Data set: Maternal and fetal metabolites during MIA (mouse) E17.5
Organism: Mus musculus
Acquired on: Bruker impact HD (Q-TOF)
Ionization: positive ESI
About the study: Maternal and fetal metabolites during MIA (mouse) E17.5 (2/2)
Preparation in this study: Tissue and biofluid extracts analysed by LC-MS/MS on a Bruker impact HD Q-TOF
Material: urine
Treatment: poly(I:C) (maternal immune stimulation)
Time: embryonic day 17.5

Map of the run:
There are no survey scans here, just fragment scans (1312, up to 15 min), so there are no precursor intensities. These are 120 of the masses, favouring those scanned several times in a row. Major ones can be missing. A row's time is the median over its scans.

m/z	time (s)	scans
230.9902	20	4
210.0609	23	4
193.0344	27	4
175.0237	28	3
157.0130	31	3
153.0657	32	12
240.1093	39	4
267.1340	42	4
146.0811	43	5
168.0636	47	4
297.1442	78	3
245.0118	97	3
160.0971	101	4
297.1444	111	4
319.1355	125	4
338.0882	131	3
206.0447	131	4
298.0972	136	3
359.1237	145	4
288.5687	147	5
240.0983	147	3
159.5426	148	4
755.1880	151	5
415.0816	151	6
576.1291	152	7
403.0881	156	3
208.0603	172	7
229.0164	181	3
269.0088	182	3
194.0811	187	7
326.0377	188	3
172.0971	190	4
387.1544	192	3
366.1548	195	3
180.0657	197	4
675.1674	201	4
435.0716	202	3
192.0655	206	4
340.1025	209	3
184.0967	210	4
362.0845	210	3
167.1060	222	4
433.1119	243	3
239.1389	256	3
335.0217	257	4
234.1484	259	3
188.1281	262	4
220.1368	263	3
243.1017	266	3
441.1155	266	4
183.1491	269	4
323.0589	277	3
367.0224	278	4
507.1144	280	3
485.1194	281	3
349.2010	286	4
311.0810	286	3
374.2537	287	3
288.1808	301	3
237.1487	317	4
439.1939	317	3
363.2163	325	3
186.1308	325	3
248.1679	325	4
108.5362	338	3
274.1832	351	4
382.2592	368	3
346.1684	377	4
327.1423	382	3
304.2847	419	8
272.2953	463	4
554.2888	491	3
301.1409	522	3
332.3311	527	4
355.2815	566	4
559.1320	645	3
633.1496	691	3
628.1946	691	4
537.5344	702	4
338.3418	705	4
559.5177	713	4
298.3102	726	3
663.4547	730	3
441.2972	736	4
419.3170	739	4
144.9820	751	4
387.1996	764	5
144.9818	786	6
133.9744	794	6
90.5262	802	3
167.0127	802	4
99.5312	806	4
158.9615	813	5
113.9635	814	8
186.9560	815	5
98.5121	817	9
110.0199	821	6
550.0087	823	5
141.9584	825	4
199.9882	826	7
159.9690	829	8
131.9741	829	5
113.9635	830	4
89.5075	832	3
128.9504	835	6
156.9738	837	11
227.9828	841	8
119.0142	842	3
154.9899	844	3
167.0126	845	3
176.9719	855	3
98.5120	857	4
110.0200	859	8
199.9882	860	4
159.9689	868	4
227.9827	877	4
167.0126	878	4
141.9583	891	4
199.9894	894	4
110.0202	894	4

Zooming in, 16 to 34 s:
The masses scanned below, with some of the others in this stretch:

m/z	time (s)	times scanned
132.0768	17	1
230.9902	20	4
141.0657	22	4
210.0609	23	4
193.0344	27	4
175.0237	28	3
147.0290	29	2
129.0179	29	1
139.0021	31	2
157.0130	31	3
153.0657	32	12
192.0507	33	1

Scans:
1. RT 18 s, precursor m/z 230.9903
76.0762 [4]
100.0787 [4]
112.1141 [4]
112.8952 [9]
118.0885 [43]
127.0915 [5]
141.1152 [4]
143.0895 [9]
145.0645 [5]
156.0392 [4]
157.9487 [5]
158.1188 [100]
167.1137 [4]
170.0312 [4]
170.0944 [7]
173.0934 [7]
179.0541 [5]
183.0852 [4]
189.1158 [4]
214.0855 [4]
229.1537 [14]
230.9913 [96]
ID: Tentative composition C6H8KO7+. This ion alone may not settle the call. Much of the strong signal is not assigned to this ion.

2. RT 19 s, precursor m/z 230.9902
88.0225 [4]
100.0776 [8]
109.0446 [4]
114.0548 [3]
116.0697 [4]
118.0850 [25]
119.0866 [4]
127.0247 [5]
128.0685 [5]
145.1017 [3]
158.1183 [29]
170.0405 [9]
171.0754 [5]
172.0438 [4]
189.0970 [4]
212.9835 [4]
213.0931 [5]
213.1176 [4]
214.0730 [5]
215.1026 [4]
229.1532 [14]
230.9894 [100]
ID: Unknown.

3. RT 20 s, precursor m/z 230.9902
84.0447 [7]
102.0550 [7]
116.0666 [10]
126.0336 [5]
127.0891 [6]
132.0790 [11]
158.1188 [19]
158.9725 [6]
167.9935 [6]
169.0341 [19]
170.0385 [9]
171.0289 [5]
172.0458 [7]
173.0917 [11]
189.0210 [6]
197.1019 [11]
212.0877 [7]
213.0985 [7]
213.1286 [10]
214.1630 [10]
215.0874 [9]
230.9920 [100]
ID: Ion formula C6H8KO7+; adduct and structure open. This ion alone may not settle the call.

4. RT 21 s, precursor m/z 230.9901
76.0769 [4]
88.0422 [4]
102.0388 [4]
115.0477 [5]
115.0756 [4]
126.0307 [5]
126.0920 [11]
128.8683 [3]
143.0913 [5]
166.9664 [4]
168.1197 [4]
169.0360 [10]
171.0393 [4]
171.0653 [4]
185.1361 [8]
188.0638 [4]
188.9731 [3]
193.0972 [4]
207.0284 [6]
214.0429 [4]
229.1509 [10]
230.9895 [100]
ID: Tentative composition C6H8KO7+. This ion alone may not settle the call.

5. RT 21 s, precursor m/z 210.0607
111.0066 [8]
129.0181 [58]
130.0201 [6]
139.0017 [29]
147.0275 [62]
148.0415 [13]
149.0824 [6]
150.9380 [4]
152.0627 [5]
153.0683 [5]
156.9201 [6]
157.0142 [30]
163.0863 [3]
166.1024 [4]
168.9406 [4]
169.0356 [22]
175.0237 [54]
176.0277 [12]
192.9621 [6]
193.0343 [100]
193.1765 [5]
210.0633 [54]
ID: Mass differences fit NH3 to 193.0343, H2O + NH3 to 175.0237.

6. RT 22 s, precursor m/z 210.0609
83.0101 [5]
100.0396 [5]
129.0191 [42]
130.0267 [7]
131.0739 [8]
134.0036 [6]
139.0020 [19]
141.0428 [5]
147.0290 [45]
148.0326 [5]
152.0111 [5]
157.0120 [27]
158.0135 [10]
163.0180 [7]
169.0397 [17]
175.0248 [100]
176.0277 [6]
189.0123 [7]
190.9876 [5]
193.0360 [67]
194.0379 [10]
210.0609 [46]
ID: Likely Citric acid, O=C(O)CC(O)(CC(=O)O)C(=O)O (C6H8O7, [M+NH4]+). Confidence 0.78. Likely class: Carboxylic acids and derivatives.
Possible structures for C6H8O7 [M+NH4]+ (probability): Citric acid, O=C(O)CC(O)(CC(=O)O)C(=O)O, p=78%; Isocitric acid, O=C(O)CC(C(=O)O)C(O)C(=O)O, p=3%; something else, p=19%
Assigned peaks: m/z 129.0191 C5H5O4+; m/z 147.0290 C5H7O5+; m/z 157.0120 C6H5O5+; m/z 175.0248 C6H7O6+; m/z 210.0609 C6H12NO7+ precursor

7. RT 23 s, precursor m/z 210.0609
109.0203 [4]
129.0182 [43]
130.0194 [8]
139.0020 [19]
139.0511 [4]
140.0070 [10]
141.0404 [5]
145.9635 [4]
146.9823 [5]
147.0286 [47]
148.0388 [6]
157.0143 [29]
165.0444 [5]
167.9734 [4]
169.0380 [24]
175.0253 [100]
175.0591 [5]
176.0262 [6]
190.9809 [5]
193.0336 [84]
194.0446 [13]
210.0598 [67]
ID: Ion formula C6H12NO7+; adduct and structure open. This scan alone may not settle the call. Confidence 0.98.
Possible structures for C6H8O7 [M+NH4]+ (probability): Citric acid, O=C(O)CC(O)(CC(=O)O)C(=O)O, p=17%; something else, p=83%
Assigned peaks: m/z 129.0182 C5H5O4+; m/z 141.0404 C3H9O6+; m/z 147.0286 C5H7O5+; m/z 157.0143 C6H5O5+; m/z 193.0336 C6H9O7+; m/z 210.0598 C6H12NO7+ precursor

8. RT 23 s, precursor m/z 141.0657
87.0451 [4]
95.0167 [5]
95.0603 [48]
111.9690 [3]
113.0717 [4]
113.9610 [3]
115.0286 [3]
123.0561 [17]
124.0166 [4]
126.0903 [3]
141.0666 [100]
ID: C6H9N2O2+; most likely C6H8N2O2 as [M+H]+. No structure assigned. Confidence 0.99.
Possible structures for C6H8N2O2 [M+H]+ (probability): Methylimidazoleacetic acid, Cn1cnc(CC(=O)O)c1, p=34%; something else, p=66%
Assigned peaks: m/z 87.0451 C4H7O2+; m/z 95.0603 C5H7N2+; m/z 113.0717 C5H9N2O+; m/z 123.0561 C6H7N2O+; m/z 141.0666 C6H9N2O2+ precursor

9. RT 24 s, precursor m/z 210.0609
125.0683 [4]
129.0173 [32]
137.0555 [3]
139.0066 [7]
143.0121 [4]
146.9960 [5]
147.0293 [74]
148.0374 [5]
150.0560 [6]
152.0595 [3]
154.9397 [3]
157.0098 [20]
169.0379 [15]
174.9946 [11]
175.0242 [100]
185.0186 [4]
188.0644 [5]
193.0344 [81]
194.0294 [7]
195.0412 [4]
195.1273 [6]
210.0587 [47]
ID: Likely Citric acid, O=C(O)CC(O)(CC(=O)O)C(=O)O (C6H8O7, [M+NH4]+). Confidence 0.78. Likely class: Carboxylic acids and derivatives.
Possible structures for C6H8O7 [M+NH4]+ (probability): Citric acid, O=C(O)CC(O)(CC(=O)O)C(=O)O, p=78%; Isocitric acid, O=C(O)CC(C(=O)O)C(O)C(=O)O, p=3%; something else, p=19%
Assigned peaks: m/z 129.0173 C5H5O4+; m/z 147.0293 C5H7O5+; m/z 175.0242 C6H7O6+; m/z 193.0344 C6H9O7+; m/z 194.0294 C5H8NO7+; m/z 210.0587 C6H12NO7+ precursor

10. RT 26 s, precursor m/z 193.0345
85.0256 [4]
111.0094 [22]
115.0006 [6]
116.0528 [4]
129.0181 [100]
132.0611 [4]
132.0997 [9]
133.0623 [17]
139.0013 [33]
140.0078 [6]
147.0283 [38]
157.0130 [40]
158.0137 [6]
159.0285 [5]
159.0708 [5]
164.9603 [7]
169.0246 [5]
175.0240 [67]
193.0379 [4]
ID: Elutes with scan 6, and together they fit one molecule, C6H8O7, as [M+NH4]+ there and [M+H]+ here. [M+H]+, C6H8O7, O=C(O)CC(O)(CC(=O)O)C(=O)O, Citric acid [level 2]. Compound class: Organic acids and derivatives / Carboxylic acids and derivatives.
Assigned peaks: m/z 129.0181 C5H5O4+; m/z 147.0283 C5H7O5+; m/z 157.0130 C6H5O5+; m/z 175.0240 C6H7O6+

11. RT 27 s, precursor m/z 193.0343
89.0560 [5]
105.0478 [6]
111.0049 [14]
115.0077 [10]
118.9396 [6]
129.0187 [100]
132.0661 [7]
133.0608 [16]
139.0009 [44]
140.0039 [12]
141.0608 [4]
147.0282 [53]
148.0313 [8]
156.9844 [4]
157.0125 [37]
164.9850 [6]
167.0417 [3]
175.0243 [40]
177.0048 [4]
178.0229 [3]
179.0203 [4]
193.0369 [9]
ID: Appears at about the same time as scan 6, and the two masses fit one molecule, C6H8O7, as [M+NH4]+ there and [M+H]+ here. Tentatively Citric acid, O=C(O)CC(O)(CC(=O)O)C(=O)O (C6H8O7, [M+H]+). This scan alone may not settle the call. Confidence 0.58.
Possible structures for C6H8O7 [M+H]+ (probability): Citric acid, O=C(O)CC(O)(CC(=O)O)C(=O)O, p=58%; Isocitric acid, O=C(O)CC(C(=O)O)C(O)C(=O)O, p=4%; 2-(dioxiran-3-ylmethyl)-2-hydroxybutanedioic acid, O=C(O)CC(O)(CC1OO1)C(=O)O, p=3%; 3,5,6-trihydroxy-4-oxooxane-2-carboxylic acid, O=C1C(O)C(O)OC(C(=O)O)C1O, p=3%; 1-hydroxypropane-1,1,3-tricarboxylic acid, O=C(O)CCC(O)(C(=O)O)C(=O)O, p=3%; something else, p=29%
Assigned peaks: m/z 129.0187 C5H5O4+; m/z 147.0282 C5H7O5+; m/z 157.0125 C6H5O5+; m/z 175.0243 C6H7O6+

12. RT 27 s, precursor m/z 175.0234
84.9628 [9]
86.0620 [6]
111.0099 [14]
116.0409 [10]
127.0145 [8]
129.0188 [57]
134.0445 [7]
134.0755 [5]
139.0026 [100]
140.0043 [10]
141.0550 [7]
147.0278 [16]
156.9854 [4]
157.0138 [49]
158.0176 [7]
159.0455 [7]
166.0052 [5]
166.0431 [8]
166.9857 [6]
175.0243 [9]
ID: Tentatively Citric acid, O=C(O)CC(O)(CC(=O)O)C(=O)O (C6H8O7, [M+H-H2O]+). This scan alone may not settle the call. Confidence 0.63.
Possible structures (probability): Citric acid, O=C(O)CC(O)(CC(=O)O)C(=O)O as [M+H-H2O]+, p=63%; Aconitic acid, O=C(O)C=C(CC(=O)O)C(=O)O as [M+H]+, p=7%; something else, p=30%
Assigned peaks: m/z 129.0188 C5H5O4+; m/z 147.0278 C5H7O5+; m/z 157.0138 C6H5O5+; m/z 175.0243 C6H7O6+ precursor

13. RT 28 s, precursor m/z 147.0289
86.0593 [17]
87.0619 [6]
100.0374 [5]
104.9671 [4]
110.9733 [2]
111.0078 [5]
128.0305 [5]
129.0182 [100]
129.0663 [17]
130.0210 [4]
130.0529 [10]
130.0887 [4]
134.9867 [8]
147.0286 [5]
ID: C5H7O5+; most likely C5H6O5 as [M+H]+. No structure assigned. This scan alone may not settle the call. Confidence 0.78.
Possible structures for C5H6O5 [M+H]+ (probability): Acetonedicarboxylic acid, O=C(O)CC(=O)CC(=O)O, p=26%; 3-oxo-3-(2-oxoethoxy)propanoic acid, O=CCOC(=O)CC(=O)O, p=4%; something else, p=70%
Assigned peaks: m/z 111.0078 C5H3O3+; m/z 129.0182 C5H5O4+; m/z 147.0286 C5H7O5+ precursor

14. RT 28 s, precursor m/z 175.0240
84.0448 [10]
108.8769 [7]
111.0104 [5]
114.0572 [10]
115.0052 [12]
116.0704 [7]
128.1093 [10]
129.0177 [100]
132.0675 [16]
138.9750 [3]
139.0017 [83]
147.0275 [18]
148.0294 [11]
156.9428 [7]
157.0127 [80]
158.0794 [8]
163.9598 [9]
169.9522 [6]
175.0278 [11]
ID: Tentatively Citric acid, O=C(O)CC(O)(CC(=O)O)C(=O)O (C6H8O7, [M+H-H2O]+). This scan alone may not settle the call. Confidence 0.63.
Possible structures (probability): Citric acid, O=C(O)CC(O)(CC(=O)O)C(=O)O as [M+H-H2O]+, p=63%; Aconitic acid, O=C(O)C=C(CC(=O)O)C(=O)O as [M+H]+, p=7%; something else, p=30%
Assigned peaks: m/z 129.0177 C5H5O4+; m/z 147.0275 C5H7O5+; m/z 157.0127 C6H5O5+

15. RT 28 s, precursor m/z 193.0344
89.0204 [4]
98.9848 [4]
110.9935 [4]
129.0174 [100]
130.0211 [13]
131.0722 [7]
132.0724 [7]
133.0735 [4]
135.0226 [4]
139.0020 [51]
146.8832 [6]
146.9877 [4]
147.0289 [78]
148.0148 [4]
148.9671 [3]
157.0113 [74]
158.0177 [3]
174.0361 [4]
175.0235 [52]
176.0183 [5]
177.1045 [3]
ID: Appears at about the same time as scan 6, and the two masses fit one molecule, C6H8O7, as [M+NH4]+ there and [M+H]+ here. Neutral formula C6H8O7 ([M+H]+); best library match Citric acid, SMILES O=C(O)CC(O)(CC(=O)O)C(=O)O. Class: Carboxylic acids and derivatives.
Assigned peaks: m/z 129.0174 C5H5O4+; m/z 147.0289 C5H7O5+; m/z 175.0235 C6H7O6+

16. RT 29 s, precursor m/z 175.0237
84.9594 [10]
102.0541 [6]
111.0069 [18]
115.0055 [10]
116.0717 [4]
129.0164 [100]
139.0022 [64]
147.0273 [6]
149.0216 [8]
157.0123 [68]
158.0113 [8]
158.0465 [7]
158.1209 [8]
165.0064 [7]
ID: Ion formula C6H7O6+; adduct and structure open. This scan alone may not settle the call. Confidence 0.98.
Assigned peaks: m/z 111.0069 C5H3O3+; m/z 157.0123 C6H5O5+

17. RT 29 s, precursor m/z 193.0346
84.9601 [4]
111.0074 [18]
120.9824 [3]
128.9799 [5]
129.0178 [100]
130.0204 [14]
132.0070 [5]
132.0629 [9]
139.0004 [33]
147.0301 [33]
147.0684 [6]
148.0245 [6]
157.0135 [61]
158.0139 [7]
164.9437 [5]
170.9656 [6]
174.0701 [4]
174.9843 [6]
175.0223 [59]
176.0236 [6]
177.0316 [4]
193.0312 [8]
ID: Appears at about the same time as scan 6, and together they fit one molecule, C6H8O7, as [M+NH4]+ there and [M+H]+ here. Likely Citric acid, O=C(O)CC(O)(CC(=O)O)C(=O)O (C6H8O7, [M+H]+). Confidence 0.83. Likely class: Carboxylic acids and derivatives. This scan alone may not settle the call.
Possible structures for C6H8O7 [M+H]+ (probability): Citric acid, O=C(O)CC(O)(CC(=O)O)C(=O)O, p=83%; something else, p=17%
Assigned peaks: m/z 111.0074 C5H3O3+; m/z 129.0178 C5H5O4+; m/z 147.0301 C5H7O5+; m/z 157.0135 C6H5O5+; m/z 175.0223 C6H7O6+

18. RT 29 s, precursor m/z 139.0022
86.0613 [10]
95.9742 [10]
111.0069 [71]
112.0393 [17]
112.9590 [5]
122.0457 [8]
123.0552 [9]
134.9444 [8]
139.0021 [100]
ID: Tentative composition C6H3O4+. Possibly formed in the source. Confidence 0.52.
Assigned peaks: m/z 111.0069 C5H3O3+; m/z 139.0021 C6H3O4+ precursor

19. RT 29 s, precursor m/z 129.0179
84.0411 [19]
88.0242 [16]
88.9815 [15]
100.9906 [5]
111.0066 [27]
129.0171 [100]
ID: Tentative composition C5H5O4+. Possibly formed in the source.

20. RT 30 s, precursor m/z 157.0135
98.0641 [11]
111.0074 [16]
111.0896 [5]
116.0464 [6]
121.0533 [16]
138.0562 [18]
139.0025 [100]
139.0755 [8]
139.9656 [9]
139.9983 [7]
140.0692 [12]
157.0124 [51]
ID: Comes out with scan 12, and together they fit one molecule, C6H8O7, as [M+H-H2O]+ there and [M+H-2H2O]+ here. That would make the ion C6H5O5+.
Assigned peaks: m/z 111.0074 C5H3O3+; m/z 157.0124 C6H5O5+ precursor

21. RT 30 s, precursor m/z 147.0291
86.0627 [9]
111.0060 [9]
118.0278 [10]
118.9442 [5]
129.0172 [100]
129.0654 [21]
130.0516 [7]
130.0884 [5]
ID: C5H7O5+; most likely C5H6O5 as [M+H]+. No structure assigned. This scan alone may not settle the call. Confidence 0.79.
Possible structures for C5H6O5 [M+H]+ (probability): Acetonedicarboxylic acid, O=C(O)CC(=O)CC(=O)O, p=26%; 3-oxo-3-(2-oxoethoxy)propanoic acid, O=CCOC(=O)CC(=O)O, p=4%; something else, p=70%
Assigned peaks: m/z 129.0172 C5H5O4+

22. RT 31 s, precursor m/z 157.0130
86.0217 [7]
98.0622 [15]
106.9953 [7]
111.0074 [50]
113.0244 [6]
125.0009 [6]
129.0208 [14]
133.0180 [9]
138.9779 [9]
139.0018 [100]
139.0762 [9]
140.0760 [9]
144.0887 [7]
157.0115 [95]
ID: Elutes with scan 12, and the two masses fit one molecule, C6H8O7, as [M+H-H2O]+ there and [M+H-2H2O]+ here. Without that clue: Mass differences fit H2O to 139.0018, CH2O2 to 111.0074.

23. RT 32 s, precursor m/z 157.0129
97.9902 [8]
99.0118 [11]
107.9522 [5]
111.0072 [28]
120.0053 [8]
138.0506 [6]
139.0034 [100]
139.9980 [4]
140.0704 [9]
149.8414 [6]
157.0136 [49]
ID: Elutes with scan 12, and together they fit one molecule, C6H8O7, as [M+H-H2O]+ there and [M+H-2H2O]+ here. So this ion is probably C6H5O5+.
Assigned peaks: m/z 111.0072 C5H3O3+; m/z 157.0136 C6H5O5+ precursor

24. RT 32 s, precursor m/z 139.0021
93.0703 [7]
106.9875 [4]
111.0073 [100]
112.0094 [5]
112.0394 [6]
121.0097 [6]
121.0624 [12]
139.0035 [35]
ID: Tentative composition C6H3O4+. This scan alone may not settle the call. Confidence 0.78.
Assigned peaks: m/z 111.0073 C5H3O3+; m/z 139.0035 C6H3O4+ precursor

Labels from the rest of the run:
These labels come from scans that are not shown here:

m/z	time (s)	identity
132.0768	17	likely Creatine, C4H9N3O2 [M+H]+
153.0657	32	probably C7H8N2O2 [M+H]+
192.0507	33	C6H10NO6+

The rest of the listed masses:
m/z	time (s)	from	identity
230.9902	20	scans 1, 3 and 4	tentatively C6H8KO7+ (the spectrum may be mixed)
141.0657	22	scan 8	probably C6H8N2O2 [M+H]+
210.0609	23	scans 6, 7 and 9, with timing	probably [M+NH4]+ of the molecule that gives 193.0344 (putatively Citric acid)
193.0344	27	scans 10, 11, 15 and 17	putatively Citric acid, C6H8O7 [M+H]+
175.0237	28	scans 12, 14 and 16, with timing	probably [M+H-H2O]+ of the molecule that gives 193.0344 (putatively Citric acid)
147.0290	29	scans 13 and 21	probably C5H6O5 [M+H]+
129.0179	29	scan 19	tentatively C5H5O4+
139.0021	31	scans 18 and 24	tentatively C6H3O4+
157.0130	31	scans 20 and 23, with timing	probably [M+H-2H2O]+ of the molecule that gives 193.0344 (putatively Citric acid)

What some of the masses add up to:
- At 27 s, 4 masses probably come from one molecule, putatively Citric acid (C6H8O7): 193.0344 [M+H]+, 210.0609 [M+NH4]+, 175.0237 [M+H-H2O]+ and 157.0130 [M+H-2H2O]+.